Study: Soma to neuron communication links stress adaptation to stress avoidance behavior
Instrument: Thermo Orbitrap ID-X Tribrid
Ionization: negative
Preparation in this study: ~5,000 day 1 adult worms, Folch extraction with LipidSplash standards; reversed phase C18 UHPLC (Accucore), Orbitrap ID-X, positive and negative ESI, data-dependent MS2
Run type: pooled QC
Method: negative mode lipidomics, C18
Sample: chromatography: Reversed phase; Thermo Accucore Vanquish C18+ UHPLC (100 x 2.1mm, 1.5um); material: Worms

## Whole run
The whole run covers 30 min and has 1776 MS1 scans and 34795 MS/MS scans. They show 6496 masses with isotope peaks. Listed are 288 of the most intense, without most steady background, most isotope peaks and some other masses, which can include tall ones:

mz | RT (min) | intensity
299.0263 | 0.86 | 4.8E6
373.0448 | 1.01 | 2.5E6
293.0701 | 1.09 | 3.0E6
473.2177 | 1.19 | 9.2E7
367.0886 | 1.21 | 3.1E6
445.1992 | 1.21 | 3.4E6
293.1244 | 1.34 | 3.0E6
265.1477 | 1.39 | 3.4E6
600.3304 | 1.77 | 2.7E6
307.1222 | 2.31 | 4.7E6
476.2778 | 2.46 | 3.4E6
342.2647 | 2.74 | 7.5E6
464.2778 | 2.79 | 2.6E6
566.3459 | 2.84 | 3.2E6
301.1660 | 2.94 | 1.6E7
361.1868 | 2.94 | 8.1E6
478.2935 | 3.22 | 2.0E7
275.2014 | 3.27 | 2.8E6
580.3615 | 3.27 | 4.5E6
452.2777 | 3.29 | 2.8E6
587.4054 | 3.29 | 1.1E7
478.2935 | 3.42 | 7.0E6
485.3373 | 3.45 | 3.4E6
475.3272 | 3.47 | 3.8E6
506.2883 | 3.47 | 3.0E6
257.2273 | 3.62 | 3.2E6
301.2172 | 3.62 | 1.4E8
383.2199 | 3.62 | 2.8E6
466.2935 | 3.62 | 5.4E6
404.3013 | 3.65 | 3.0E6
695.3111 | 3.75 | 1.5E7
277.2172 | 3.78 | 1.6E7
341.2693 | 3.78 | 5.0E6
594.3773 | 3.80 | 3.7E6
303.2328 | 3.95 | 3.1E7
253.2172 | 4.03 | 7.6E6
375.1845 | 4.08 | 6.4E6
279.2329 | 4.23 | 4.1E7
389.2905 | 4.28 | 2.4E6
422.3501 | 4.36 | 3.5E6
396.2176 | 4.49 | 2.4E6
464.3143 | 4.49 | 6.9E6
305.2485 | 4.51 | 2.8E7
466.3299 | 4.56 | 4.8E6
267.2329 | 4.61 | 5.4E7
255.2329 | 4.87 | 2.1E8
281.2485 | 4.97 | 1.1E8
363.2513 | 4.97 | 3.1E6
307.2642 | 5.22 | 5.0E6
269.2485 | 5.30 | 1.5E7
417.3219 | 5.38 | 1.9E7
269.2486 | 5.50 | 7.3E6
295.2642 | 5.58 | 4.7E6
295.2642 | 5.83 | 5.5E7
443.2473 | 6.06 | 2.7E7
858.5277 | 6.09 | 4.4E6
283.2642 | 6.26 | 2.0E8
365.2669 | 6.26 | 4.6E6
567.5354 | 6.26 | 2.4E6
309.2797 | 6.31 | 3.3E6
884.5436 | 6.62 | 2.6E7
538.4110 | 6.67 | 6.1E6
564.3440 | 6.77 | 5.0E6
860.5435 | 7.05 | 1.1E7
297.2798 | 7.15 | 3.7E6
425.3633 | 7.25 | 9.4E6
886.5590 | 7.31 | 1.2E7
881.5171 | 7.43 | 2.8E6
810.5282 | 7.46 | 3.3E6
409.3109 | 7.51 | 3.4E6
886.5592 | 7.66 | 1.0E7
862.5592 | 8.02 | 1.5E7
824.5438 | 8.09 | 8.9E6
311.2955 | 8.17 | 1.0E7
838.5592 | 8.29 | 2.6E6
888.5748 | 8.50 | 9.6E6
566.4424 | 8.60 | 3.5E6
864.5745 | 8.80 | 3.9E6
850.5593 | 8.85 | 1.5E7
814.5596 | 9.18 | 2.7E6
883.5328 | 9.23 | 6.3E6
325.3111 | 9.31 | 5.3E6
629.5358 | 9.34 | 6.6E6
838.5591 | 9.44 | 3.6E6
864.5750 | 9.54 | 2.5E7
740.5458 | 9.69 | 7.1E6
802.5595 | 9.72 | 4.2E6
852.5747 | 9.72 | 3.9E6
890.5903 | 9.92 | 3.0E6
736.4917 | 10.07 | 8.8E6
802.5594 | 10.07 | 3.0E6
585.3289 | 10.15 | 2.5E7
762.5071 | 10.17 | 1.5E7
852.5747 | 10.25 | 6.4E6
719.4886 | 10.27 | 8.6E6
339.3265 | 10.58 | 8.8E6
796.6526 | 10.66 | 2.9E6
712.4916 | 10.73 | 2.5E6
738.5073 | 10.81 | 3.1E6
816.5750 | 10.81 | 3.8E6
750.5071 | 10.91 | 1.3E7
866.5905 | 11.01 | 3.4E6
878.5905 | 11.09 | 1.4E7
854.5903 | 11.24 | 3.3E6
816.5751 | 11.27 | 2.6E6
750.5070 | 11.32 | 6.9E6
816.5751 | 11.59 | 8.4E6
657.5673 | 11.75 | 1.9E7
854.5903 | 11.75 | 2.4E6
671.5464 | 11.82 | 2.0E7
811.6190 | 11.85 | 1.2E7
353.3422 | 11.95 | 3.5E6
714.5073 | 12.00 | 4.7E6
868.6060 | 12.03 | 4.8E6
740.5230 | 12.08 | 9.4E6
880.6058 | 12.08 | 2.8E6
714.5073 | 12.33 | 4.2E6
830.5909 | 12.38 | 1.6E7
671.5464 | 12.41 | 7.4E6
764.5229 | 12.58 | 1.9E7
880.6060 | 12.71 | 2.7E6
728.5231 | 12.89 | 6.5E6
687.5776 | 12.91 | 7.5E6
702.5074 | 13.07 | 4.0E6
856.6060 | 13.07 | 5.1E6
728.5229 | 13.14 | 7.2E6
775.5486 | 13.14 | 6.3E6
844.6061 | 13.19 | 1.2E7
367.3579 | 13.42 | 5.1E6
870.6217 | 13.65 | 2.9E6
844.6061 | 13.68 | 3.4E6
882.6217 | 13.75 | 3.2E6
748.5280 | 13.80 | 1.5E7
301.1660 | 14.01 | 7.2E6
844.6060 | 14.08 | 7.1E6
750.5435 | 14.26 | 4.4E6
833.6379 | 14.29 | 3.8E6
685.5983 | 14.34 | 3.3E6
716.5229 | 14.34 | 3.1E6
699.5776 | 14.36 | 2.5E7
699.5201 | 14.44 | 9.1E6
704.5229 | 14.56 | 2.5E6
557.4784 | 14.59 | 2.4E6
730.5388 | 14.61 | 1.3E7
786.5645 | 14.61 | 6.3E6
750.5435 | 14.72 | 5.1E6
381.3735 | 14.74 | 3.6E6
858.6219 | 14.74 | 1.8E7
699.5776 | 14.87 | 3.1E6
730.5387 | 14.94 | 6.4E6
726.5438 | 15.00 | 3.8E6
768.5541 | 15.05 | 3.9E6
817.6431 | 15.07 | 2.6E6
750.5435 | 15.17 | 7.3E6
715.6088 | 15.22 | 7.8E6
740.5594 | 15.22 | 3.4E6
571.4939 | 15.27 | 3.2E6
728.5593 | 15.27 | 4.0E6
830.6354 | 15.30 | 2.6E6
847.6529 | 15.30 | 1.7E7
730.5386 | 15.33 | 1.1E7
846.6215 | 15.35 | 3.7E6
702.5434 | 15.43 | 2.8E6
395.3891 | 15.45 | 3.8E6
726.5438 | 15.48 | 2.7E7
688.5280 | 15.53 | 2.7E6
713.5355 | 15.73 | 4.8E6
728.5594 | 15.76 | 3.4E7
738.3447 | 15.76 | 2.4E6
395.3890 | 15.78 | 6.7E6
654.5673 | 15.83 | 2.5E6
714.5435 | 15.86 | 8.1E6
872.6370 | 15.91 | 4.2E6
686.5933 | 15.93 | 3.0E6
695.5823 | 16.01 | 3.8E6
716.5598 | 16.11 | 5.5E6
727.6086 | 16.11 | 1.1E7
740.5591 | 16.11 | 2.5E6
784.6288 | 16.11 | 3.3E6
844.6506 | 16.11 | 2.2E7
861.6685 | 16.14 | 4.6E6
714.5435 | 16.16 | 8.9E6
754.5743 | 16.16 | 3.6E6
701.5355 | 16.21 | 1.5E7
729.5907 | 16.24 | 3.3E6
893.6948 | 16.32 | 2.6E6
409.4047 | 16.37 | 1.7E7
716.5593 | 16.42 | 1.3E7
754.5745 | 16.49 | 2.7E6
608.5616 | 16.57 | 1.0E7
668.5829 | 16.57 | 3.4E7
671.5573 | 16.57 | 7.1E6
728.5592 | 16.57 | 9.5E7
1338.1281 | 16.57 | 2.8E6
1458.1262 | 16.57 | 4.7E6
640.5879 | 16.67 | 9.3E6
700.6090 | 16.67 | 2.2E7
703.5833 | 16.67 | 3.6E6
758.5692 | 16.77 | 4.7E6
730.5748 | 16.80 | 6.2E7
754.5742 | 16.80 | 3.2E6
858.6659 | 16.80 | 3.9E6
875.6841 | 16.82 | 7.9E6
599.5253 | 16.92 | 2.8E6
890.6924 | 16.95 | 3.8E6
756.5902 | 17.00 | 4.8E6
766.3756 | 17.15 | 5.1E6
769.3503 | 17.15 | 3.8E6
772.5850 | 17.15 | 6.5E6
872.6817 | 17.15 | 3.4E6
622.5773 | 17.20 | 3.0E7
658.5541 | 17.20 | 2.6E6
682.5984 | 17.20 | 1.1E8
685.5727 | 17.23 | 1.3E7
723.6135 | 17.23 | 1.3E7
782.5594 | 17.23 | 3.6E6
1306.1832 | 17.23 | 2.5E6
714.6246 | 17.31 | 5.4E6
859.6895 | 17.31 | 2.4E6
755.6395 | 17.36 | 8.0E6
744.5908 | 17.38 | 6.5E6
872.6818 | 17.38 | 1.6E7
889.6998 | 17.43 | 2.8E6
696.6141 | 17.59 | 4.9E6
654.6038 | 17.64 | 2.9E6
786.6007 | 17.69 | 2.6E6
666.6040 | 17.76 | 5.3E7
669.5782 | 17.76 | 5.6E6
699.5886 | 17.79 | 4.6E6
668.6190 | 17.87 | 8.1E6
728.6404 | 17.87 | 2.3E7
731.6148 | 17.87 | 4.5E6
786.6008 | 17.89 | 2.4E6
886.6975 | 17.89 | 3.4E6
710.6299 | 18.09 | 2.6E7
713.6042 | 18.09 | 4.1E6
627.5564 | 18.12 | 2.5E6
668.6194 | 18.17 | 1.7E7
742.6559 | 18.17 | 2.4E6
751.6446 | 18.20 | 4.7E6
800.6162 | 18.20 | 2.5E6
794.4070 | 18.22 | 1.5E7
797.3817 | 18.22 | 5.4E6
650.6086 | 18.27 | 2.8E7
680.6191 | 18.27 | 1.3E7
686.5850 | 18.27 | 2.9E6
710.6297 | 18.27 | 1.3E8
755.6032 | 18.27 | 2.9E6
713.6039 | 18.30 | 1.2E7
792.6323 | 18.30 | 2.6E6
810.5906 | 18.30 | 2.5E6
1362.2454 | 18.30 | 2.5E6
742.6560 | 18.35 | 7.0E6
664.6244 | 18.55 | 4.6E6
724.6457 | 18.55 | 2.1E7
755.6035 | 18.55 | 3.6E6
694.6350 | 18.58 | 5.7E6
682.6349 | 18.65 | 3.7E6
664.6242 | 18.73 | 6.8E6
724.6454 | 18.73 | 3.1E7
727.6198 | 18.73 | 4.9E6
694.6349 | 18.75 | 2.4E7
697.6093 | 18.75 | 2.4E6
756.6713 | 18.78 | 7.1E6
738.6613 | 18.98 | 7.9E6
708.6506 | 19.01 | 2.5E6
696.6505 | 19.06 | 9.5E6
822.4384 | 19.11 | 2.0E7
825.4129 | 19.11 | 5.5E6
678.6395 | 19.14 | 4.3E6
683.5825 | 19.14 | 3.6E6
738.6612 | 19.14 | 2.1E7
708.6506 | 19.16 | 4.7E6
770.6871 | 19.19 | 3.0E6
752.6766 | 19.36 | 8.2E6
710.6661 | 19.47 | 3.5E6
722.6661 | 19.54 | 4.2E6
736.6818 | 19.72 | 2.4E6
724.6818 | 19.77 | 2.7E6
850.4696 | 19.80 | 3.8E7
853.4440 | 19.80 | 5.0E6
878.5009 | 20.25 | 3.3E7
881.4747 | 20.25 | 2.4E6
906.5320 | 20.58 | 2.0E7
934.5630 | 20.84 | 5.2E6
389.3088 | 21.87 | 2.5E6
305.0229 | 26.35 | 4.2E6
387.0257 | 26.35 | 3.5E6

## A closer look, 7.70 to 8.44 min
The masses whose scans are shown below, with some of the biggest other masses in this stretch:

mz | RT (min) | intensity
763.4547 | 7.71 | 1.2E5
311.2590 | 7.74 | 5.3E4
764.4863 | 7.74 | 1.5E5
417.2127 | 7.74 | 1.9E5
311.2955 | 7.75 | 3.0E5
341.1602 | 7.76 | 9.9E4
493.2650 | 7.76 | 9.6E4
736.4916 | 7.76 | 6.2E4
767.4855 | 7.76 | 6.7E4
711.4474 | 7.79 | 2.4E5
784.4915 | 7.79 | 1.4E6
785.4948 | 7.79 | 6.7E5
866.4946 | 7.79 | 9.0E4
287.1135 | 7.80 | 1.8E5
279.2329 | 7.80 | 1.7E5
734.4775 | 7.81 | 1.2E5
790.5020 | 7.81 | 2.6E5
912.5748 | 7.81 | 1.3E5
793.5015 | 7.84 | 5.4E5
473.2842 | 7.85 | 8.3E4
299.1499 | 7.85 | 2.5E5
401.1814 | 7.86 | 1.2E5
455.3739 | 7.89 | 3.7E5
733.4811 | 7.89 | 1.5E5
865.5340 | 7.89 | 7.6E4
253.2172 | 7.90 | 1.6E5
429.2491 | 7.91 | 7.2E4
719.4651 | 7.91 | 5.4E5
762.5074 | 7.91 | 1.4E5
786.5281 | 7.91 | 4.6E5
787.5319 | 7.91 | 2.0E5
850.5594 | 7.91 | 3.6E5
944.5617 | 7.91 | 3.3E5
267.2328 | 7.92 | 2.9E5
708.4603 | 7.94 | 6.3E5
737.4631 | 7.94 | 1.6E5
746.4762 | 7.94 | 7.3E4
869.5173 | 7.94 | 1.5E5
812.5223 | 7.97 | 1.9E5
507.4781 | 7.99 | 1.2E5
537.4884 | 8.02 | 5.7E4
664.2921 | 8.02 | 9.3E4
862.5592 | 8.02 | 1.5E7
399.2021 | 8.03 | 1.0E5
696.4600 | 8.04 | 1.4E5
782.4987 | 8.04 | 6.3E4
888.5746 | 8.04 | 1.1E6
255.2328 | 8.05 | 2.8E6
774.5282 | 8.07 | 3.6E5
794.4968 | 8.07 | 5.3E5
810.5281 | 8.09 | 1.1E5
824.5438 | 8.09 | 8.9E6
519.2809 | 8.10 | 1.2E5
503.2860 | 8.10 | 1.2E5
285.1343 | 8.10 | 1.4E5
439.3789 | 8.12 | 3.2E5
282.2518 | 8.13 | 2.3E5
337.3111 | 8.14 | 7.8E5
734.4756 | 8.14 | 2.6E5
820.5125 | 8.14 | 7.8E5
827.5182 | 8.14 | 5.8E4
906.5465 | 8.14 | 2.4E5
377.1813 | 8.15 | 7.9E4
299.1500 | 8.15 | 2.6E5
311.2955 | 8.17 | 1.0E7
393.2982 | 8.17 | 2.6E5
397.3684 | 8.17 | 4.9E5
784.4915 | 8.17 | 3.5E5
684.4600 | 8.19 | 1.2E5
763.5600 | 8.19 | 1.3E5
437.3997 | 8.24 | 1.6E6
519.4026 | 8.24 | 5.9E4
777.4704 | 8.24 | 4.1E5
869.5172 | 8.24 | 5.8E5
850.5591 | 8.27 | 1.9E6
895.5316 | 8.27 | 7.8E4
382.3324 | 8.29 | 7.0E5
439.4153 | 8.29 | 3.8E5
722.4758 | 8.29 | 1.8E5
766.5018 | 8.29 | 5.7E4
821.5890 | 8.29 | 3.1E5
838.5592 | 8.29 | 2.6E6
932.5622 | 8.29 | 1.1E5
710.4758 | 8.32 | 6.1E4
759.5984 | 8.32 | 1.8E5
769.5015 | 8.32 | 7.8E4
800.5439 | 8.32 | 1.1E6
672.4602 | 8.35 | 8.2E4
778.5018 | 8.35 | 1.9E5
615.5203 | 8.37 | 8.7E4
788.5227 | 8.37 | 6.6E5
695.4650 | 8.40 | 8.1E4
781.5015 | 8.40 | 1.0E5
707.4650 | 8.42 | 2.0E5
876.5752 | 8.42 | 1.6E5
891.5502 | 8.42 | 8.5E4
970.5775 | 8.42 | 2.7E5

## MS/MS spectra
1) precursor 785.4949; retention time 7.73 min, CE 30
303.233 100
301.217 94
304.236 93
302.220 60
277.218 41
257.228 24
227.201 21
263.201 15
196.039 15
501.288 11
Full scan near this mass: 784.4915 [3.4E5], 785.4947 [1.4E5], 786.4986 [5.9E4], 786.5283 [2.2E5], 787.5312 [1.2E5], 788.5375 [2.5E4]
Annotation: [M-H]- of PE 40:9, C45H72NO8P. The selected precursor is its M+1 isotope peak.

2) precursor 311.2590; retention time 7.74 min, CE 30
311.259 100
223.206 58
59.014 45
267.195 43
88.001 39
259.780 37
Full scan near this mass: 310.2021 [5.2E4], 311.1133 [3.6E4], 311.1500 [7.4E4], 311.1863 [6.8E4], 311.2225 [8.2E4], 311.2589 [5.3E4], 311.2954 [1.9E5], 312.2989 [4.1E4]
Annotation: Composition C19H35O3-; not identified further. The spectrum may be mixed.

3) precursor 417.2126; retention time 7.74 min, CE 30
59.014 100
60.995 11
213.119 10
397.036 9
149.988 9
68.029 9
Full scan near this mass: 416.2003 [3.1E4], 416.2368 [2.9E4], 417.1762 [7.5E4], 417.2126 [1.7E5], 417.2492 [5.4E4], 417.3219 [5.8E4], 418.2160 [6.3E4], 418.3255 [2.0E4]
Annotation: Composition C20H33O9-; not identified further. This scan alone may not settle the call. The spectrum may be mixed.
Fragment ions: 59.014 C2H3O2-

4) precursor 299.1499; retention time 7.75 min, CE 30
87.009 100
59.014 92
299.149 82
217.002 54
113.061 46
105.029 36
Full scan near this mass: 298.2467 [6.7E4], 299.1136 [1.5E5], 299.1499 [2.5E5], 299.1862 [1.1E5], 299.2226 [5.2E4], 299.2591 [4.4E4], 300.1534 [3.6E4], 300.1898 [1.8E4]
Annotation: Tentative composition C15H23O6-. The spectrum may be mixed.
Fragment ions: 59.014 C2H3O2-; 87.009 C3H3O3-; 113.061 C6H9O2-; 299.149 C15H23O6- (precursor)

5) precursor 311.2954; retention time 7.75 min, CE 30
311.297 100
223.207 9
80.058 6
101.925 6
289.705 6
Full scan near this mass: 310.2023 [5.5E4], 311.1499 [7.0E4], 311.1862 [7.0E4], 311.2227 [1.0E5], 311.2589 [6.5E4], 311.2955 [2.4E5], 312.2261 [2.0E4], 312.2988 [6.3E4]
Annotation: Tentative composition C20H39O2-. May be an in-source fragment. The spectrum may be mixed.

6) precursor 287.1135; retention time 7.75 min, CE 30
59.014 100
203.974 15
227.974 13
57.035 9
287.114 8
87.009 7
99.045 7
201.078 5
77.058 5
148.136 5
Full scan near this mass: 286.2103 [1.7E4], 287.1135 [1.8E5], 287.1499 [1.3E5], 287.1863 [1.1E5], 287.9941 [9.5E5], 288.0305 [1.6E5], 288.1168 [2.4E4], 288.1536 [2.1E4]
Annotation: Tentative composition C13H19O7-. The spectrum may be mixed.
Fragment ions: 57.035 C3H5O-; 59.014 C2H3O2-; 87.009 C3H3O3-; 99.045 C5H7O2-; 287.114 C13H19O7- (precursor)

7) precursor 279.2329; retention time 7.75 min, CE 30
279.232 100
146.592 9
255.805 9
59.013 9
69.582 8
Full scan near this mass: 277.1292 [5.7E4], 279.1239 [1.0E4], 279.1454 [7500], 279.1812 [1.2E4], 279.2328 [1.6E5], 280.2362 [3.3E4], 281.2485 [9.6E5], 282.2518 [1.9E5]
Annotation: Composition C18H31O2-; not identified further. This ion alone may not settle the call.

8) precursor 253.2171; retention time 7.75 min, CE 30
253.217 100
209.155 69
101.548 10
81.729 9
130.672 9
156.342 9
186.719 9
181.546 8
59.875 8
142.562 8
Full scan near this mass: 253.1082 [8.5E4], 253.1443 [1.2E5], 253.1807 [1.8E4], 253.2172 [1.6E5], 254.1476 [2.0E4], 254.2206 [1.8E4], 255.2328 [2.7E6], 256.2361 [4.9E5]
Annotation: Composition C16H29O2-; not identified further. This scan alone may not settle the call. The spectrum may be mixed.

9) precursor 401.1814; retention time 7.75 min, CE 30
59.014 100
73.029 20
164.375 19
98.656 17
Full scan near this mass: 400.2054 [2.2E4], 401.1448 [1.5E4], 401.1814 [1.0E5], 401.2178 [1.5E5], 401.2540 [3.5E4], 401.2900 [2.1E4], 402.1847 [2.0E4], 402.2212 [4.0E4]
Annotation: Composition C19H29O9-; not identified further. This scan alone may not settle the call. The spectrum may be mixed.
Fragment ions: 59.014 C2H3O2-; 73.029 C3H5O2-

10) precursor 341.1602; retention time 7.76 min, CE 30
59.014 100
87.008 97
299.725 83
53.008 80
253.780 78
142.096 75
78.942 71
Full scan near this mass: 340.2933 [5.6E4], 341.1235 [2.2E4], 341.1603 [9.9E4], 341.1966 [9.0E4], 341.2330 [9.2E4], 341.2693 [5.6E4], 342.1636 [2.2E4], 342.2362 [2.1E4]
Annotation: Tentative composition C17H25O7-. The spectrum may be mixed.

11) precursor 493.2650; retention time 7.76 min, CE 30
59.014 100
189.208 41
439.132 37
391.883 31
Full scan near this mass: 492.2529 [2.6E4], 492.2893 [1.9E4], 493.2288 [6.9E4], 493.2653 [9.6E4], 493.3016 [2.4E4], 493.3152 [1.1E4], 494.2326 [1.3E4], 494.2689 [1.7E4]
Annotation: Tentative composition C23H41O11-. This ion alone may not settle the call. Much of the strong signal is not assigned to this ion. The spectrum may be mixed.

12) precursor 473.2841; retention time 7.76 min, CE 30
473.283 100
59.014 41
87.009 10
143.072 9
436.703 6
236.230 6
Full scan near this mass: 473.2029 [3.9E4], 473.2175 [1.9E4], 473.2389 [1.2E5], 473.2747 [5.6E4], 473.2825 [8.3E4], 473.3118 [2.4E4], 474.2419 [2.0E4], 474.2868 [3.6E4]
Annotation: No formula scored well. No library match. The spectrum may be mixed.

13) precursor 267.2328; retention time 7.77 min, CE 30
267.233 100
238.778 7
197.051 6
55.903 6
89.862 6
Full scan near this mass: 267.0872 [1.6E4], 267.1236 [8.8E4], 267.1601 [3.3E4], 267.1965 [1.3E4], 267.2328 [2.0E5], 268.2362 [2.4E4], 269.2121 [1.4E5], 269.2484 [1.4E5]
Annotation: Composition C17H31O2-; not identified further. This scan alone may not settle the call.

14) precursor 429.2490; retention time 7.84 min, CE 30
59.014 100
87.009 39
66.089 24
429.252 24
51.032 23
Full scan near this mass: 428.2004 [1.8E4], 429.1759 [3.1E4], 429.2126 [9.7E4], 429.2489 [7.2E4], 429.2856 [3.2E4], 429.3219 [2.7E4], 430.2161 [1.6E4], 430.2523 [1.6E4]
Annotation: Composition C22H37O8-; not identified further.
Fragment ions: 59.014 C2H3O2-; 87.009 C3H3O3-; 429.252 C22H37O8- (precursor)

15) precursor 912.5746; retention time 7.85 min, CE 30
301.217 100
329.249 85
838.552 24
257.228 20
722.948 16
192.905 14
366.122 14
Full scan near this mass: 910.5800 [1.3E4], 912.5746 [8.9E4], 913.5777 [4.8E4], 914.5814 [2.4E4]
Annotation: Composition C52H83NO10P-; not identified further. Likely class: Glycerophospholipids.
Fragment ions: 257.228 C19H29-; 301.217 C20H29O2-; 329.249 C22H33O2-; 838.552 C50H79O8P-•

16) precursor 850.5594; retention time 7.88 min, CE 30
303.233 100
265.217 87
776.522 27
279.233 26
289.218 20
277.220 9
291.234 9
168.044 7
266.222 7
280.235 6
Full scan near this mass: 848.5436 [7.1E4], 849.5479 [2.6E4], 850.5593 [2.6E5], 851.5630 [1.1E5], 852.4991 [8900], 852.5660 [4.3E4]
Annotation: The fragments point to phosphatidylcholine: PC 17:2_20:4, C45H78NO8P, [M+CH3COO]-.
Fragment ions: 168.044 C4H11NO4P-; 265.217 C17H29O2-; 279.233 C18H31O2-; 289.218 C19H29O2-; 303.233 C20H31O2-; 776.522 C44H75NO8P- (loss of C3H6O2)

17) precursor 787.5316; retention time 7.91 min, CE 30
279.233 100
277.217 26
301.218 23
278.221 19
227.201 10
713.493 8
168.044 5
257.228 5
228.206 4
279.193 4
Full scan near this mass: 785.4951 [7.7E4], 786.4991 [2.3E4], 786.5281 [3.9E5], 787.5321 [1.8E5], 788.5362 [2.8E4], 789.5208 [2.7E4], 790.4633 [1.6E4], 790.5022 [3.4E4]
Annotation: A weak lead: PC 32:3, C40H74NO8P, [M+CH3COO]-. The selected precursor is its M+1 isotope peak.

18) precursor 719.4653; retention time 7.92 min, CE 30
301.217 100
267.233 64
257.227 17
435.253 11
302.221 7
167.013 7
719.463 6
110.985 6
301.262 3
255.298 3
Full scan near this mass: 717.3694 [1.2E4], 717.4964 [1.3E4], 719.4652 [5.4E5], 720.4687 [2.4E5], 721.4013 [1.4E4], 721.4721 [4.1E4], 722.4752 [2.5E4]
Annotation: C41H68O8P-; most likely C41H69O8P as [M-H]-. No structure assigned. Likely class: Glycerophospholipids.
Chance of each structure for C41H69O8P [M-H]-: CCC=CCC=CCC=CCC=CCC=CCCCC(=O)OC(COC(=O)CCCCCCCC=CCCCCCCC)COP(=O)(O)OC: 49%; CCC=CCC=CCC=CCC=CCCCCC(=O)OC(COC(=O)CCCCCCCC=CCC=CCCCCCC)COP(=O)(O)OC: 3%; CCC=CCC=CCC=CCC=CCC=CCCCC(=O)OCC(COP(=O)(O)OC)OC(=O)CCCCCCCC=CCCCCCCC (in silico): 3%; none of these: 45%
Fragment ions: 110.985 CH4O4P-; 257.227 C19H29-; 267.233 C17H31O2-; 301.217 C20H29O2-; 435.253 C21H40O7P-; 719.463 C41H68O8P- (precursor)

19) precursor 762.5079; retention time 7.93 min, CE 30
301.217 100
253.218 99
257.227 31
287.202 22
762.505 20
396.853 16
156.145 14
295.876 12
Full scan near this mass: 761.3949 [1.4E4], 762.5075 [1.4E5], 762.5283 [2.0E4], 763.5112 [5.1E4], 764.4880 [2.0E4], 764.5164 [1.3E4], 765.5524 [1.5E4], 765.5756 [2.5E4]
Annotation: C43H73NO8P-; most likely C43H74NO8P as [M-H]-. No structure assigned.
Fragment ions: 253.218 C16H29O2-; 257.227 C19H29-; 287.202 C19H27O2-; 301.217 C20H29O2-; 762.505 C43H73NO8P- (precursor)

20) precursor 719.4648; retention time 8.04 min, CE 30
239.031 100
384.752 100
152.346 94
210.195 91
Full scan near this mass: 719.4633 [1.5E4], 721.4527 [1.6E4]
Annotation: Tentative composition C41H68O8P-. This scan alone may not settle the call. Much of the strong signal is not assigned to this ion.

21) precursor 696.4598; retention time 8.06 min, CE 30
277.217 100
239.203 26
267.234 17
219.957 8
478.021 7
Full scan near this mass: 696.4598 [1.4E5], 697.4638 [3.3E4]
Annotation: Tentative composition C38H67NO8P-.
Fragment ions: 277.217 C18H29O2-

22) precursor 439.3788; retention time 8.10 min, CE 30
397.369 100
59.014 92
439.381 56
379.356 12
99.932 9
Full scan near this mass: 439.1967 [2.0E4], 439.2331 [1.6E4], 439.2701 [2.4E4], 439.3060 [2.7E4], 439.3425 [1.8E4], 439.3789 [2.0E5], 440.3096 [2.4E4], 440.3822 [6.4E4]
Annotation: Composition C27H51O4-; not identified further. Likely class: Fatty Acyls.
Fragment ions: 59.014 C2H3O2-; 397.369 C25H49O3- (loss of C2H2O); 439.381 C27H51O4- (precursor)

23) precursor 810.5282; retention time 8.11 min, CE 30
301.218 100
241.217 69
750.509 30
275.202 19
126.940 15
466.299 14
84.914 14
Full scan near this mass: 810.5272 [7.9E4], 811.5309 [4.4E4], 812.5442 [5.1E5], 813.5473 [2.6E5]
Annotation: phosphatidylcholine; PC 15:0_20:5; C43H76NO8P; [M+HCOO]-.
Fragment ions: 241.217 C15H29O2-; 275.202 C18H27O2-; 301.218 C20H29O2-; 750.509 C42H73NO8P- (loss of C2H4O2)

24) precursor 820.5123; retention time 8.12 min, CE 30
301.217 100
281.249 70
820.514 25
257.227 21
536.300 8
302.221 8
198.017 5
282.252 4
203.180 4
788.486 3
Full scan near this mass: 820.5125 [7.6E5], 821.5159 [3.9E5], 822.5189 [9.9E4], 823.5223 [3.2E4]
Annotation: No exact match. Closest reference: PE 38:6 ([M-H]- 762.5079), shifted by +58.0055 (+C2H2O2). 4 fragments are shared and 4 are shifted. Likely C45H76NO10P, observed as [M-H]-.
Fragment ions: 198.017 C4H9NO6P-; 203.180 C15H23-; 257.227 C19H29-; 281.249 C18H33O2-; 301.217 C20H29O2-; 536.300 C25H47NO9P-; 820.514 C45H75NO10P- (precursor)

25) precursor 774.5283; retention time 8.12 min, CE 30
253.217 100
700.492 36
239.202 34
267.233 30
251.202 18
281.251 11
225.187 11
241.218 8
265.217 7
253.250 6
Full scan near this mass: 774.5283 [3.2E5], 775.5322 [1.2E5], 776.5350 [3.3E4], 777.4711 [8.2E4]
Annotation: Fragments are those of a phosphatidylcholine. Mass fits PC 15:1_16:1, C39H74NO8P, as [M+CH3COO]-.
Fragment ions: 239.202 C15H27O2-; 241.218 C15H29O2-; 251.202 C16H27O2-; 253.217 C16H29O2-; 265.217 C17H29O2-; 267.233 C17H31O2-; 700.492 C38H71NO8P- (loss of C3H6O2)

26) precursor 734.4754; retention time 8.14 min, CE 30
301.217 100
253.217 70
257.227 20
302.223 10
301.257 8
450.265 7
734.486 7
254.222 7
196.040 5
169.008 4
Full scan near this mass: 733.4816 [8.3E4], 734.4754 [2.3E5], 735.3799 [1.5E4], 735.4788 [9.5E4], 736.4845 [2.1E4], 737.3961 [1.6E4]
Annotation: C41H69NO8P-; most likely C41H70NO8P as [M-H]-. No structure assigned. Likely class: Glycerophospholipids.
Fragment ions: 253.217 C16H29O2-; 257.227 C19H29-; 301.217 C20H29O2-

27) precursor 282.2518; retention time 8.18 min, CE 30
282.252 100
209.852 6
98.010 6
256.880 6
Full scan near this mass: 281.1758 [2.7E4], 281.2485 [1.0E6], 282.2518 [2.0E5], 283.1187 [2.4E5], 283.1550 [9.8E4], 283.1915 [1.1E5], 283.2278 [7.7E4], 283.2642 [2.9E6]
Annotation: Composition C18H33O2-; not identified further. The selected precursor is its M+1 isotope peak.

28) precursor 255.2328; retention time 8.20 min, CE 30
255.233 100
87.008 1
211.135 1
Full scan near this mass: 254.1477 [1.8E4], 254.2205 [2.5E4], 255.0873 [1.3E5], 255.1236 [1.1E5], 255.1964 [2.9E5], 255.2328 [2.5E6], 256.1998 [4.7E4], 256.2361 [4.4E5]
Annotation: Tentative composition C16H31O2-. This scan alone may not settle the call.

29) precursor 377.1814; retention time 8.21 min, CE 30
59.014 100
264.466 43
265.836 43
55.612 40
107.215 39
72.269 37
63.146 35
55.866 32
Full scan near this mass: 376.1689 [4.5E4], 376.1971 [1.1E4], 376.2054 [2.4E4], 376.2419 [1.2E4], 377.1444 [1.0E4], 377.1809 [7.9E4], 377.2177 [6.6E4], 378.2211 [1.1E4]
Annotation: Composition C17H29O9-; not identified further. This scan alone may not settle the call. Much of the strong signal is not assigned to this ion.

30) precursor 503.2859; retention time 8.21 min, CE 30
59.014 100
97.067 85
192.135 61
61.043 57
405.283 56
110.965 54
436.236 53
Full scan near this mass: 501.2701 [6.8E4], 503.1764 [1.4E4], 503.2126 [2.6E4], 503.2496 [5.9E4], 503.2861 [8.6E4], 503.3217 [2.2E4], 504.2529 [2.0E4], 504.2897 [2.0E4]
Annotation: Tentative composition C25H43O10-. This ion alone may not settle the call. The spectrum may be mixed.

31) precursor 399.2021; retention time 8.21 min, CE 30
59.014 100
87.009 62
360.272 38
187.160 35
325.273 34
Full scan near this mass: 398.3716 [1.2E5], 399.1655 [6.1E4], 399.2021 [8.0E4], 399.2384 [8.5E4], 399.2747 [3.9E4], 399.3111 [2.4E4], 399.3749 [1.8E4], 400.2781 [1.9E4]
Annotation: Tentative composition C20H31O8-. The spectrum may be mixed.
Fragment ions: 59.014 C2H3O2-; 87.009 C3H3O3-

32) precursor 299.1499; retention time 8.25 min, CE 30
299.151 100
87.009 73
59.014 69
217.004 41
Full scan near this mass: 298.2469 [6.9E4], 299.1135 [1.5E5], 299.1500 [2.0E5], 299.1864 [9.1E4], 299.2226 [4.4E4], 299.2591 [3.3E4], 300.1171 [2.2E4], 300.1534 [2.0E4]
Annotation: Composition C15H23O6-; not identified further. This scan alone may not settle the call. The spectrum may be mixed.
Fragment ions: 59.014 C2H3O2-; 87.009 C3H3O3-; 299.151 C15H23O6- (precursor)

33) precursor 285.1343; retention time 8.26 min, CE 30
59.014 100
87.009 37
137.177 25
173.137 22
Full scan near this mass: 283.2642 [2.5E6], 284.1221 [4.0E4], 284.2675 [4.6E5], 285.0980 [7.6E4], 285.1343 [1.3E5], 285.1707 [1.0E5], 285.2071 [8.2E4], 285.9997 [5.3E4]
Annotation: Tentative composition C14H21O6-. The spectrum may be mixed.
Fragment ions: 59.014 C2H3O2-; 87.009 C3H3O3-

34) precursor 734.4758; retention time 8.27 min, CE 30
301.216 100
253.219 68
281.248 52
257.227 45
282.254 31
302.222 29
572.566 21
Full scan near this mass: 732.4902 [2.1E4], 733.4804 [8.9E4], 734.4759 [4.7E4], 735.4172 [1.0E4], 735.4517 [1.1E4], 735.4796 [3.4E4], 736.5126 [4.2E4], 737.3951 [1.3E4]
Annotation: C41H69NO8P-; most likely C41H70NO8P as [M-H]-. No structure assigned. Likely class: Glycerophospholipids.
Fragment ions: 257.227 C19H29-; 281.248 C18H33O2-; 301.216 C20H29O2-

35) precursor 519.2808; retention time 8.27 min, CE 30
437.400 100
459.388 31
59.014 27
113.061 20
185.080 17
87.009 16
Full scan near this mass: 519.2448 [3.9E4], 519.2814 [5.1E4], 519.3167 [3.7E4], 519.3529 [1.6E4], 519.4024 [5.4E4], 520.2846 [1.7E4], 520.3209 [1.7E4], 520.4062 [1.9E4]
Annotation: Tentative composition C25H43O11-. This ion alone may not settle the call. Much of the strong signal is not assigned to this ion. The spectrum may be mixed.

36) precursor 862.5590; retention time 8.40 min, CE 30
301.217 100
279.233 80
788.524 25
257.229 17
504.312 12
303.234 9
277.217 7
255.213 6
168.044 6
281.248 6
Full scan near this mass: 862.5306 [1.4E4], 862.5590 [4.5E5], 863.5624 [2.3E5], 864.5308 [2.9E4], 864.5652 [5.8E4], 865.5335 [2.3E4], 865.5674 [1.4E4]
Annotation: [M+CH3COO]- of PC 18:2_20:5, C46H78NO8P (rule-based lipid annotation).
Fragment ions: 168.044 C4H11NO4P-; 277.217 C18H29O2-; 279.233 C18H31O2-; 281.248 C18H33O2-; 301.217 C20H29O2-; 788.524 C45H75NO8P- (loss of C3H6O2)

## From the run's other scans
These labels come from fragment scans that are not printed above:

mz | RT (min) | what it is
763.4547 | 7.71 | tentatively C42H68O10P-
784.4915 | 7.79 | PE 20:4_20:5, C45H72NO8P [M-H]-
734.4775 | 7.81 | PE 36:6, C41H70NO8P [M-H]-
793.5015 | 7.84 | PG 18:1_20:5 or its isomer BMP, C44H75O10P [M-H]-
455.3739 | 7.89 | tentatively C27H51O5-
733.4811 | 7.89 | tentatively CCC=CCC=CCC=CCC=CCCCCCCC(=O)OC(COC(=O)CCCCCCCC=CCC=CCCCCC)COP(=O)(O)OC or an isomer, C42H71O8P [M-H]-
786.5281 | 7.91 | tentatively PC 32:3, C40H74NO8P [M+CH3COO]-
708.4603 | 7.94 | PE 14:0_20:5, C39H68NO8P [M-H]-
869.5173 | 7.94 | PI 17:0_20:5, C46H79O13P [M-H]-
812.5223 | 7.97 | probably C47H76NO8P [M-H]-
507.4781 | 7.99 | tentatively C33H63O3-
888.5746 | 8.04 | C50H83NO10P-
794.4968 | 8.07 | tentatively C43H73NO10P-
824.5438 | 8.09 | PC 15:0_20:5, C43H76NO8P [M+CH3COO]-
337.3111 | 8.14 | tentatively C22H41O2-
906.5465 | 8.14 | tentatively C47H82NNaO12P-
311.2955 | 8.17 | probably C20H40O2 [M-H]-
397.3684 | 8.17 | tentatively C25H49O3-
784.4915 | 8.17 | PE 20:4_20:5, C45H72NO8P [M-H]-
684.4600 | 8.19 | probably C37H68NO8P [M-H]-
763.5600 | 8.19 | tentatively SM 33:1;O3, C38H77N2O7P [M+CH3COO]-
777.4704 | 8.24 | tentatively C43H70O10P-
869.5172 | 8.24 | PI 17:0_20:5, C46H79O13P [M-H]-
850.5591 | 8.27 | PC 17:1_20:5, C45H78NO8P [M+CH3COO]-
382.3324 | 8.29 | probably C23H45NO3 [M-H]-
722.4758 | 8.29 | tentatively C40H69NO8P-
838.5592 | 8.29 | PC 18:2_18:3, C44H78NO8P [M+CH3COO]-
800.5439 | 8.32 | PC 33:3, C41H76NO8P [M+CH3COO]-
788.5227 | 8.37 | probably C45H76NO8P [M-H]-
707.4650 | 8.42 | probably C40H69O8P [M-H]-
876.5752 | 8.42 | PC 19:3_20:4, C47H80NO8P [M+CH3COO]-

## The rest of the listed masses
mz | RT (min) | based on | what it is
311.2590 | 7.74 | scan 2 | probably C19H35O3- (the spectrum may be mixed)
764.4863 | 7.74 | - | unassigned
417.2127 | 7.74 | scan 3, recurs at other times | probably C20H33O9- (the spectrum may be mixed) (perhaps background, or a peak's tail)
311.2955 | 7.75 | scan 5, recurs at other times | tentatively C20H39O2- (the spectrum may be mixed) (perhaps background, or a peak's tail)
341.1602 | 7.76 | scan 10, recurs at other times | tentatively C17H25O7- (the spectrum may be mixed) (perhaps background, or a peak's tail)
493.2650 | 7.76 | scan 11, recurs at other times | tentatively C23H41O11- (the spectrum may be mixed) (perhaps background, or a peak's tail)
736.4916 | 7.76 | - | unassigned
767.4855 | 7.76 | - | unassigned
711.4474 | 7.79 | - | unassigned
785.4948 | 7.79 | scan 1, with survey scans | probably an isotope peak of 784.4915
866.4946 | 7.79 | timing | probably [M-H+CH3COONa]- of the molecule that gives 784.4915 (PE 20:4_20:5)
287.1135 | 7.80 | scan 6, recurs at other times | tentatively C13H19O7- (the spectrum may be mixed) (perhaps background, or a peak's tail)
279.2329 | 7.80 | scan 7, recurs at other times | probably C18H31O2- (perhaps background, or a peak's tail)
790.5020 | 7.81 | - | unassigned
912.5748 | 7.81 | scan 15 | C52H83NO10P-
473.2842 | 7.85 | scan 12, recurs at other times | unassigned (perhaps background, or a peak's tail)
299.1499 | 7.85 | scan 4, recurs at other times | tentatively C15H23O6- (the spectrum may be mixed) (perhaps background, or a peak's tail)
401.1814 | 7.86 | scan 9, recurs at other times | probably C19H29O9- (the spectrum may be mixed) (perhaps background, or a peak's tail)
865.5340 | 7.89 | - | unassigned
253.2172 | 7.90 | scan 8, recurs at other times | probably C16H29O2- (the spectrum may be mixed) (perhaps background, or a peak's tail)
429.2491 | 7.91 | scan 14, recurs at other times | C22H37O8- (perhaps background, or a peak's tail)
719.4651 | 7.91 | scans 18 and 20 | probably C41H69O8P [M-H]-
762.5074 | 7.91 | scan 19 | probably C43H74NO8P [M-H]-
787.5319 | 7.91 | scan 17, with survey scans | probably an isotope peak of 786.5281
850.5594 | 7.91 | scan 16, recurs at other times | PC 17:2_20:4, C45H78NO8P [M+CH3COO]- (perhaps background, or a peak's tail)
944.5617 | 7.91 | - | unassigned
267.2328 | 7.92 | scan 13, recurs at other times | probably C17H31O2- (perhaps background, or a peak's tail)
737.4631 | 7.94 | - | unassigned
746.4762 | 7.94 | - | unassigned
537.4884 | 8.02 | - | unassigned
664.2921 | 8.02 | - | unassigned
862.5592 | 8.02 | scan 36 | PC 18:2_20:5, C46H78NO8P [M+CH3COO]-
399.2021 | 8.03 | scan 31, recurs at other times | tentatively C20H31O8- (the spectrum may be mixed) (perhaps background, or a peak's tail)
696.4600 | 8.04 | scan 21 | tentatively C38H67NO8P-
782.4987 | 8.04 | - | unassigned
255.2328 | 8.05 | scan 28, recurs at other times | tentatively C16H31O2- (perhaps background, or a peak's tail)
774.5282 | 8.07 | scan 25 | PC 15:1_16:1, C39H74NO8P [M+CH3COO]-
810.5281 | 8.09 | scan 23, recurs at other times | PC 15:0_20:5, C43H76NO8P [M+HCOO]- (perhaps background, or a peak's tail)
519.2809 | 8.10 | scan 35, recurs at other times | tentatively C25H43O11- (the spectrum may be mixed) (perhaps background, or a peak's tail)
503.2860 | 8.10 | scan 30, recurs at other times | tentatively C25H43O10- (the spectrum may be mixed) (perhaps background, or a peak's tail)
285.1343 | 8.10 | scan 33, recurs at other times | tentatively C14H21O6- (the spectrum may be mixed) (perhaps background, or a peak's tail)
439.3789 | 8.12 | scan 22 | C27H51O4-
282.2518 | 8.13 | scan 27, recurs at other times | perhaps an isotope peak of C18H33O2- (perhaps background, or a peak's tail)
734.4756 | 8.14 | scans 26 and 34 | probably C41H70NO8P [M-H]-
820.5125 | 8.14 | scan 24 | probably C45H76NO10P [M-H]-
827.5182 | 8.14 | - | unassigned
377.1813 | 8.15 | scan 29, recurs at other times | probably C17H29O9- (the spectrum may be mixed) (perhaps background, or a peak's tail)
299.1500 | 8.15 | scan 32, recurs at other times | probably C15H23O6- (the spectrum may be mixed) (perhaps background, or a peak's tail)
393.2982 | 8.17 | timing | probably [M-H+CH3COONa]- of the molecule that gives 311.2955 (C20H40O2)
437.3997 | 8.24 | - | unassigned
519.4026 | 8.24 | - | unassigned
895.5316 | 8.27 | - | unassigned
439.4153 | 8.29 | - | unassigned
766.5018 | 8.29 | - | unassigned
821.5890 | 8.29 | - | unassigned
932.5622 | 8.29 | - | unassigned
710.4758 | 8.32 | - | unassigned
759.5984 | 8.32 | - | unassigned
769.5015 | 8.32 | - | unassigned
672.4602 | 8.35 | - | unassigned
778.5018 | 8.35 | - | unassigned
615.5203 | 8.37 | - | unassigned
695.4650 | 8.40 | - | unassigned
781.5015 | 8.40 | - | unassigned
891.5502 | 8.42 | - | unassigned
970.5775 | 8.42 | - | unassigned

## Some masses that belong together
- At 7.79 min, 2 masses probably come from one molecule, PE 20:4_20:5 (C45H72NO8P): 784.4915 [M-H]- and 866.4946 [M-H+CH3COONa]-.
- At 8.17 min, 2 masses probably come from one molecule, C20H40O2: 311.2955 [M-H]- and 393.2982 [M-H+CH3COONa]-.